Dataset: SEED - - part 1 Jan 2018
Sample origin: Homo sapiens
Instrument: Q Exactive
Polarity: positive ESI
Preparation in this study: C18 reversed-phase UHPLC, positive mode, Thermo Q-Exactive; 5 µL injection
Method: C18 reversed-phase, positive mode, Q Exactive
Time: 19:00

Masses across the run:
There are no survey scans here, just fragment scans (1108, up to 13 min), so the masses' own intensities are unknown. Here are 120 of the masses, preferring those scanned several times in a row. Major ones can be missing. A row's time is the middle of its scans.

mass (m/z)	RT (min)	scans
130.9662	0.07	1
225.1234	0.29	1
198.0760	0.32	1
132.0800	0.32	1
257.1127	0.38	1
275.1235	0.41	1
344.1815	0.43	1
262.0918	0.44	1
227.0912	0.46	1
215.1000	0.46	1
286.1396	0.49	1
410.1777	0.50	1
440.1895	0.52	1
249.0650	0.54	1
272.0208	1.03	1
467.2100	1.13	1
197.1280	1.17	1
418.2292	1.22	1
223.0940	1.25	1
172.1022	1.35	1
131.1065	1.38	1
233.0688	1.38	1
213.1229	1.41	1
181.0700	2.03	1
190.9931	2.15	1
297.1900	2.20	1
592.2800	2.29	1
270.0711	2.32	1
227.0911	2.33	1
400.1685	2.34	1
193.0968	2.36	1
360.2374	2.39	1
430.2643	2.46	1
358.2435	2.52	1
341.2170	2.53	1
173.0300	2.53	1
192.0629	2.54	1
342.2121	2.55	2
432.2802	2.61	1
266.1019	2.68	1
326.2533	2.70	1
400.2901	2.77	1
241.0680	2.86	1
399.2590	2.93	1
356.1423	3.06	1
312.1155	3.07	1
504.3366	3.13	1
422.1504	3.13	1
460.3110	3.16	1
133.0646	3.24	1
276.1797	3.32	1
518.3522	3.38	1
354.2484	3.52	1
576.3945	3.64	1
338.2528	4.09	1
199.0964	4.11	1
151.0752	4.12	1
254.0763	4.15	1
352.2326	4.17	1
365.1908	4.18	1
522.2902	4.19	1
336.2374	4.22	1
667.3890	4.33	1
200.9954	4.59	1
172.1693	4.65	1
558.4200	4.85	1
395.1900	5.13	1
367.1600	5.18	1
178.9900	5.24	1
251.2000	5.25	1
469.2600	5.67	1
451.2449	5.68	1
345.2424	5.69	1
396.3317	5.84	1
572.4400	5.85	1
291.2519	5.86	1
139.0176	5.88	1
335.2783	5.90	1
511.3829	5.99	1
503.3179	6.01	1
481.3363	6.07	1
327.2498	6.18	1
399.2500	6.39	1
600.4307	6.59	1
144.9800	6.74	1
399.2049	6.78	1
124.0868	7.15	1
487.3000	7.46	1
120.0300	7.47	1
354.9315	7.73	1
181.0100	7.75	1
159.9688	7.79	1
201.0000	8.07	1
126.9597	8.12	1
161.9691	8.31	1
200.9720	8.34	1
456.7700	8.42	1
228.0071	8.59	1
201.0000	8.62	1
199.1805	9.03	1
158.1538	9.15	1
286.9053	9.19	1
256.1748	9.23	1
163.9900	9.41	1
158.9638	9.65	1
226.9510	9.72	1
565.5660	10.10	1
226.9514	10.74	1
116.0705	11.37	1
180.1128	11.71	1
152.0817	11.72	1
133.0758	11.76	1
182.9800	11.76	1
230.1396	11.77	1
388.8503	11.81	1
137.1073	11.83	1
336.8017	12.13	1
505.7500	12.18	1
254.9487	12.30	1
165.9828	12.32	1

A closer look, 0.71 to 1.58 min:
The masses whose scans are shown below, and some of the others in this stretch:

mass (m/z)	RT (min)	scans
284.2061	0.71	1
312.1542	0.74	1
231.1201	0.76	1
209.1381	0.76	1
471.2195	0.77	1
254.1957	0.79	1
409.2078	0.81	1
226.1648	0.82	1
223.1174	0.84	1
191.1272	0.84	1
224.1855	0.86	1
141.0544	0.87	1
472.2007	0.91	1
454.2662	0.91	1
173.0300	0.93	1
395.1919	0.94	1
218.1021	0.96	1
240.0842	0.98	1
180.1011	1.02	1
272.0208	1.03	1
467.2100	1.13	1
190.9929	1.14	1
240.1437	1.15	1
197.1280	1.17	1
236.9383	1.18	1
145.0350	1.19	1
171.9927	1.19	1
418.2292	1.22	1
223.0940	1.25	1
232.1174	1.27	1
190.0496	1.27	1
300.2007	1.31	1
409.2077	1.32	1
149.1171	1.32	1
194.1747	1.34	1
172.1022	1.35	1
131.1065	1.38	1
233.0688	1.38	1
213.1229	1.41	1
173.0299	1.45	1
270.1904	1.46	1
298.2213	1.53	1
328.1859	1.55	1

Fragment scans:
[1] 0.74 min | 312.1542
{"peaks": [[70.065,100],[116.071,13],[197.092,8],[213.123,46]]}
Ion C14H22N3O5+, likely [M+H]+ of C14H21N3O5; structure open. Class: Polypeptides.
Chance of each structure for C14H21N3O5 [M+H]+: CC(=O)NCC(=O)N1CCCC1C(=O)N1CCCC1C(=O)O (in silico), p=0.20 | none of these, p=0.80
Annotated peaks: 70.065 C4H8N+ | 116.071 C5H10NO2+ (loss of C9H12N2O3) | 197.092 C9H13N2O3+ (loss of C5H9NO2) | 213.123 C10H17N2O3+ (loss of C4H5NO2)

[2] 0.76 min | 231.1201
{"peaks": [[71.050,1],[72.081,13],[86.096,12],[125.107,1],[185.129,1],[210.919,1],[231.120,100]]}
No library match. No formula scored well. Low-mass fragments fit 86.096 C5H12N+, 72.081 C4H10N+.

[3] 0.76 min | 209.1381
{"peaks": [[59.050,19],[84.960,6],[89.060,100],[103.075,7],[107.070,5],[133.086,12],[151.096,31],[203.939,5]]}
Ion C9H21O5+, likely [M+H]+ of C9H20O5; structure open.
Chance of each structure for C9H20O5 [M+H]+: 2-[2-[2-(2-hydroxyethoxy)ethoxy]ethoxy]propan-1-ol, CC(CO)OCCOCCOCCO (in silico), p=0.16 | COCCOCCOCCOCCO, p=0.06 | none of these, p=0.78
Annotated peaks: 59.050 C3H7O+ (loss of C6H14O4) | 89.060 C4H9O2+ (loss of C5H12O3) | 103.075 C5H11O2+ (loss of C4H10O3) | 107.070 C4H11O3+ (loss of C5H10O2) | 133.086 C6H13O3+ (loss of C3H8O2) | 151.096 C6H15O4+ (loss of C3H6O)

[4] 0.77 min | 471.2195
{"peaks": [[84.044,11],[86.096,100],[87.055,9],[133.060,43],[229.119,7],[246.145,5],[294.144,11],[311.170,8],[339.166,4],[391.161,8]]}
Ion C19H31N6O8+, likely [M+H]+ of C19H30N6O8; structure open. Class: Polypeptides.
Chance of each structure for C19H30N6O8 [M+H]+: CC(C)CC(NC(=O)C(CC(N)=O)NC(=O)C1CCC(=O)N1)C(=O)NC(CC(N)=O)C(=O)O (in silico), p=0.20 | none of these, p=0.80
Annotated peaks: 84.044 C4H6NO+ | 86.096 C5H12N+ | 87.055 C3H7N2O+ | 133.060 C4H9N2O3+ | 246.145 C10H20N3O4+ | 294.144 C14H20N3O4+ (loss of C5H11N3O4) | 339.166 C15H23N4O5+ (loss of C4H8N2O3) | 391.161 C18H23N4O6+

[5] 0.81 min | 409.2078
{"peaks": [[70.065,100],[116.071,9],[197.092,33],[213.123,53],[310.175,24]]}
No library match. Ranked ion formulas (unconfirmed): C19H29N4O6+ 0.35. Low-mass fragments fit 116.071 C5H10NO2+, 70.065 C4H8N+.

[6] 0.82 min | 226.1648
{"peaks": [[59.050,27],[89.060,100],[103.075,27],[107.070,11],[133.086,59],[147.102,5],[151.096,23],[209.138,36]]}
Comes out with scan 3, and together they fit one molecule, C9H20O5, as [M+H]+ there and [M+NH4]+ here. That would make the ion C9H24NO5+.
Chance of each structure for C9H20O5 [M+NH4]+: COCCOCCOCCOCCO, p=0.45 | 3-[2-[2-(2-hydroxyethoxy)ethoxy]ethoxy]propan-1-ol, OCCCOCCOCCOCCO (in silico), p=0.05 | 1-[2-[2-(2-hydroxyethoxy)ethoxy]ethoxy]propan-2-ol, CC(O)COCCOCCOCCO (in silico), p=0.03 | none of these, p=0.47
Annotated peaks: 59.050 C3H7O+ | 89.060 C4H9O2+ | 103.075 C5H11O2+ | 107.070 C4H11O3+ (loss of C5H13NO2) | 133.086 C6H13O3+ | 147.102 C7H15O3+ | 151.096 C6H15O4+ (loss of C3H9NO) | 209.138 C9H21O5+ (loss of NH3)

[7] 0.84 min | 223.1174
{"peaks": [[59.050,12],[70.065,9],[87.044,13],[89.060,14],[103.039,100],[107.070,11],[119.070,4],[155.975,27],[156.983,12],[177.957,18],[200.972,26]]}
Ion C9H19O6+, likely [M+H]+ of C9H18O6; structure open.
Annotated peaks: 59.050 C3H7O+ (loss of C6H12O5) | 87.044 C4H7O2+ (loss of C5H12O4) | 89.060 C4H9O2+ (loss of C5H10O4) | 103.039 C4H7O3+ (loss of C5H12O3) | 107.070 C4H11O3+ (loss of C5H8O3) | 119.070 C5H11O3+ (loss of C4H8O3)

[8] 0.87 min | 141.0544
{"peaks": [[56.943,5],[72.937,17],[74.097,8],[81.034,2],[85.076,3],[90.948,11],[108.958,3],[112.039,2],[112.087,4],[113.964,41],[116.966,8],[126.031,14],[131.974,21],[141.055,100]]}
Ion C7H9O3+, likely [M+H]+ of C7H8O3; structure open.

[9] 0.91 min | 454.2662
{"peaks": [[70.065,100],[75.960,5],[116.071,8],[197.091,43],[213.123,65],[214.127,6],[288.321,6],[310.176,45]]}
Ion formula probably C21H36N5O6+.
Annotated peaks: 70.065 C4H8N+ | 116.071 C5H10NO2+ | 197.091 C9H13N2O3+ | 213.123 C10H17N2O3+ | 310.176 C15H24N3O4+ (loss of C6H12N2O2)

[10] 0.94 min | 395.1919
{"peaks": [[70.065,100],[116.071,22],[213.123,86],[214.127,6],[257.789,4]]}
Ion C18H27N4O6+, likely [M+H]+ of C18H26N4O6; structure open.
Chance of each structure: CC(NC(=O)C1CCC(=O)N1)C(=O)N1CCCC1C(=O)N1CCCC1C(=O)O as [M+H]+ (in silico), p=0.16 | CC(NC(=O)C(N)CCC(=O)O)C(=O)N1CCCC1C(=O)N1CCCC1C(=O)O as [M+H-H2O]+ (in silico), p=0.03 | none of these, p=0.81
Annotated peaks: 70.065 C4H8N+ | 116.071 C5H10NO2+ | 213.123 C10H17N2O3+ (loss of C8H10N2O3)

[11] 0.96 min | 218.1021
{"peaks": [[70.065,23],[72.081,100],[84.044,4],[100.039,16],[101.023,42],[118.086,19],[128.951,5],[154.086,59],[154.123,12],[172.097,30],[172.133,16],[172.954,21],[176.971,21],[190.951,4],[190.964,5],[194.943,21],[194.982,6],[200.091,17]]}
[M+H]+ of C9H15NO5; best candidate, uncertain: 2-(3-carboxypropanoylamino)-3-methylbutanoic acid, CC(C)C(NC(=O)CCC(=O)O)C(=O)O. Class: Carboxylic acids and derivatives.
Chance of each structure for C9H15NO5 [M+H]+: 2-(3-carboxypropanoylamino)-3-methylbutanoic acid, CC(C)C(NC(=O)CCC(=O)O)C(=O)O, p=0.70 | none of these, p=0.30
Annotated peaks: 70.065 C4H8N+ (loss of C5H8O5) | 72.081 C4H10N+ (loss of C5H6O5) | 84.044 C4H6NO+ (loss of C5H10O4) | 100.039 C4H6NO2+ (loss of C5H10O3) | 101.023 C4H5O3+ (loss of C5H11NO2) | 118.086 C5H12NO2+ (loss of C4H4O3) | 154.086 C8H12NO2+ (loss of CH2O2 + H2O) | 172.097 C8H14NO3+ (loss of CH2O2) | 200.091 C9H14NO4+ (loss of H2O)

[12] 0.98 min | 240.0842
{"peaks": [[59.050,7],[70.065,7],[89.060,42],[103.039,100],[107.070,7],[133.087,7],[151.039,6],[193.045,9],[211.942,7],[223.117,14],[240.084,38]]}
Appears at about the same time as scan 11, and the two masses fit one molecule, C9H15NO5, as [M+H]+ there and [M+Na]+ here. [M+Na]+ of C9H15NO5; best candidate, uncertain: 2-(3-carboxypropanoylamino)-3-methylbutanoic acid, CC(C)C(NC(=O)CCC(=O)O)C(=O)O. Another ion of the same compound would help confirm this.
Annotated peaks: 59.050 C3H7O+ (loss of C6H8NNaO4) | 70.065 C4H8N+ (loss of C5H7NaO5) | 89.060 C4H9O2+ (loss of C5H6NNaO3) | 103.039 C4H7O3+ (loss of C5H8NNaO2) | 107.070 C4H11O3+ (loss of C5H4NNaO2) | 133.087 C6H13O3+ (loss of C3H2NNaO2) | 151.039 C8H7O3+ | 240.084 C9H15NNaO5+ precursor

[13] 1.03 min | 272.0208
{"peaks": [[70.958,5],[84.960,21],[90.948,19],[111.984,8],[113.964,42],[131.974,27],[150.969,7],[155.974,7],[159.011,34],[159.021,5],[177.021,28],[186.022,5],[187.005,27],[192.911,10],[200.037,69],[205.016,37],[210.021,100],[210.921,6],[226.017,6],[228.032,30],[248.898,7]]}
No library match. Ranked ion formulas (unconfirmed): C10H10NO6S+ 0.27. Mass differences fit CO2 to 228.032.

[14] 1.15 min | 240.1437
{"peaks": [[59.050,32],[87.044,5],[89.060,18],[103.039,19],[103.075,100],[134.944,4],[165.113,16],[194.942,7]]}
The ion is C9H22NO6+.
Annotated peaks: 59.050 C3H7O+ (loss of C6H15NO5) | 87.044 C4H7O2+ | 89.060 C4H9O2+ (loss of C5H13NO4) | 103.039 C4H7O3+ | 103.075 C5H11O2+ (loss of C4H11NO4) | 165.113 C7H17O4+ (loss of C2H5NO2)

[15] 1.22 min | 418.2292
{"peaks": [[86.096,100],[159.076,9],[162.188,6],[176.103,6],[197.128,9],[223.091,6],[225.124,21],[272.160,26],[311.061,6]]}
Ion C17H32N5O7+, likely [M+H]+ of C17H31N5O7; structure open.
Annotated peaks: 86.096 C5H12N+ | 159.076 C6H11N2O3+ | 176.103 C6H14N3O3+ | 197.128 C10H17N2O2+ | 225.124 C11H17N2O3+ (loss of C6H15N3O4) | 272.160 C12H22N3O4+ (loss of C5H10N2O3)

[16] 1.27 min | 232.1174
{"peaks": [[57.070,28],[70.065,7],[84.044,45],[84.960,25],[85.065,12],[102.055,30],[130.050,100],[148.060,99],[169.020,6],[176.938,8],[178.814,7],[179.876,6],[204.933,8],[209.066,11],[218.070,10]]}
Ion C10H18NO5+, likely [M+H]+ of C10H17NO5; structure open.
Chance of each structure for C10H17NO5 [M+H]+: CC(C)CC(=O)NC(CCC(=O)O)C(=O)O, p=0.32 | Glu-C5:0, CCCCC(=O)NC(CCC(=O)O)C(=O)O (in silico), p=0.03 | none of these, p=0.65
Annotated peaks: 57.070 C4H9+ (loss of C6H9NO5) | 70.065 C4H8N+ (loss of C6H10O5) | 84.044 C4H6NO+ (loss of C6H12O4) | 85.065 C5H9O+ (loss of C5H9NO4) | 102.055 C4H8NO2+ (loss of C6H10O3) | 130.050 C5H8NO3+ (loss of C5H10O2) | 148.060 C5H10NO4+ (loss of C5H8O)

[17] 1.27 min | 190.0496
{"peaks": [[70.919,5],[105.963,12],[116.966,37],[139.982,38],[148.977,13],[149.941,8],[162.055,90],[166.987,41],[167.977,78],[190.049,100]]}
Likely Kynurenic acid, O=C(O)c1cc(=O)c2ccccc2[nH]1 (C10H7NO3, [M+H]+). Much of the strong signal is not assigned to this ion.

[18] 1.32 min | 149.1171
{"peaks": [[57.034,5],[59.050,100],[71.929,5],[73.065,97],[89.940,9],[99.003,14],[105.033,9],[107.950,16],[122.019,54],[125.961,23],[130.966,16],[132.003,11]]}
Ion C7H17O3+, likely [M+H]+ of C7H16O3; structure open. Class: Organooxygen compounds.
Annotated peaks: 57.034 C3H5O+ | 59.050 C3H7O+ (loss of C4H10O2) | 73.065 C4H9O+ (loss of C3H8O2)

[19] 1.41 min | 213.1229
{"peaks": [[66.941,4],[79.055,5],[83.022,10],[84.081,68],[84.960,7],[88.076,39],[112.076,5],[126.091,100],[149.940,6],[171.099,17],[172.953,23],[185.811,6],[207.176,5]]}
The ion is C10H17N2O3+.
Annotated peaks: 79.055 C6H7+ (loss of C4H10N2O3) | 84.081 C5H10N+ (loss of C5H7NO3) | 88.076 C4H10NO+ (loss of C6H7NO2) | 112.076 C6H10NO+ (loss of C4H7NO2) | 126.091 C7H12NO+ (loss of C3H5NO2)

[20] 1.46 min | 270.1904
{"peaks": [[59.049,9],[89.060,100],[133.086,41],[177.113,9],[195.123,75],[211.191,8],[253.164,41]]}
Ion C11H28NO6+, likely [M+NH4]+ of C11H24O6; structure open.
Chance of each structure for C11H24O6 [M+NH4]+: CC(CO)OCCOCCOCCOCCO (in silico), p=0.10 | CC(O)COCCOCCOCCOCCO, p=0.10 | 2,5,8,11,14-Pentaoxahexadecan-16-ol, COCCOCCOCCOCCOCCO, p=0.07 | none of these, p=0.73
Annotated peaks: 59.049 C3H7O+ | 89.060 C4H9O2+ | 133.086 C6H13O3+ | 177.113 C8H17O4+ | 195.123 C8H19O5+ (loss of C3H9NO) | 253.164 C11H25O6+ (loss of NH3)

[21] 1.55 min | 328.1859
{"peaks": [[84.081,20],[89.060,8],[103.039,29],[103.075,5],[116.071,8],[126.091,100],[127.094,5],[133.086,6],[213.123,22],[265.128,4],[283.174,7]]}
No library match. Ranked ion formulas (unconfirmed): C15H26N3O5+ 0.43. Low-mass fragments fit 116.071 C5H10NO2+, 103.039 C4H7O3+, 89.060 C4H9O2+, 84.081 C5H10N+.

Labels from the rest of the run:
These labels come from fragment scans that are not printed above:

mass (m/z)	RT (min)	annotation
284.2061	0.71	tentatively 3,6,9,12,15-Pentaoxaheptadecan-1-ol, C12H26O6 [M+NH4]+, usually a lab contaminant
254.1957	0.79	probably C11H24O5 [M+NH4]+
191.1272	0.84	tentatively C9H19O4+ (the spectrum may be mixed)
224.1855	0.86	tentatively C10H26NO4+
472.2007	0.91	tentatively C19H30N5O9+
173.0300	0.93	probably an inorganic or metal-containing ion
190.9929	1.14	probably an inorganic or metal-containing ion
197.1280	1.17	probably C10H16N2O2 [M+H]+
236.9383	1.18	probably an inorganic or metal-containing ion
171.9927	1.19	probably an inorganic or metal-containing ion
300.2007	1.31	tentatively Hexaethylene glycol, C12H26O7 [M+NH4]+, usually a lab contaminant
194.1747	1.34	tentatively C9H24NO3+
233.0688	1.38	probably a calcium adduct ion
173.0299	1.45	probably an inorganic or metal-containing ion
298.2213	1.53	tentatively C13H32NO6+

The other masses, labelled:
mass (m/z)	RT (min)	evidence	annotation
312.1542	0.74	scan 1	probably C14H21N3O5 [M+H]+
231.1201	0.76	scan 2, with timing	probably [M+Na]+ of the molecule that gives 209.1381 (C9H20O5)
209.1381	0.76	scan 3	probably C9H20O5 [M+H]+
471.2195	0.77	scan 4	probably C19H30N6O8 [M+H]+
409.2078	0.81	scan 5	unknown
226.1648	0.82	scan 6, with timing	probably [M+NH4]+ of the molecule that gives 209.1381 (C9H20O5)
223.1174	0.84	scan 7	probably C9H18O6 [M+H]+
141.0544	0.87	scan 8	probably C7H8O3 [M+H]+
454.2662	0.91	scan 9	tentatively C21H36N5O6+
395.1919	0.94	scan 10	probably C18H26N4O6 [M+H]+
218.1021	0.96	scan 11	tentatively 2-(3-carboxypropanoylamino)-3-methylbutanoic acid, C9H15NO5 [M+H]+
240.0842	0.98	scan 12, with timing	probably [M+Na]+ of the molecule that gives 218.1021 (C9H15NO5)
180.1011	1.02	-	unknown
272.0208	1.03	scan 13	unknown
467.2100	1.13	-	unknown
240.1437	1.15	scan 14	C9H22NO6+
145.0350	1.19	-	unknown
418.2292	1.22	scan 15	probably C17H31N5O7 [M+H]+
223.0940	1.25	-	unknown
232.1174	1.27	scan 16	probably C10H17NO5 [M+H]+
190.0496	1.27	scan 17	likely Kynurenic acid, C10H7NO3 [M+H]+ (the spectrum may be mixed)
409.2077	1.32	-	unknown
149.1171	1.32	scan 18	probably C7H16O3 [M+H]+
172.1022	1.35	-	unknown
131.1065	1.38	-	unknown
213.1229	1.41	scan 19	C10H17N2O3+
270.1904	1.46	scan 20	probably C11H24O6 [M+NH4]+
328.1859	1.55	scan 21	unknown

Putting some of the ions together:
- At 0.76 min, 3 masses probably come from one molecule, C9H20O5: 209.1381 [M+H]+, 231.1201 [M+Na]+ and 226.1648 [M+NH4]+.
- At 0.96 min, 2 masses probably come from one molecule, tentatively 2-(3-carboxypropanoylamino)-3-methylbutanoic acid (C9H15NO5): 218.1021 [M+H]+ and 240.0842 [M+Na]+.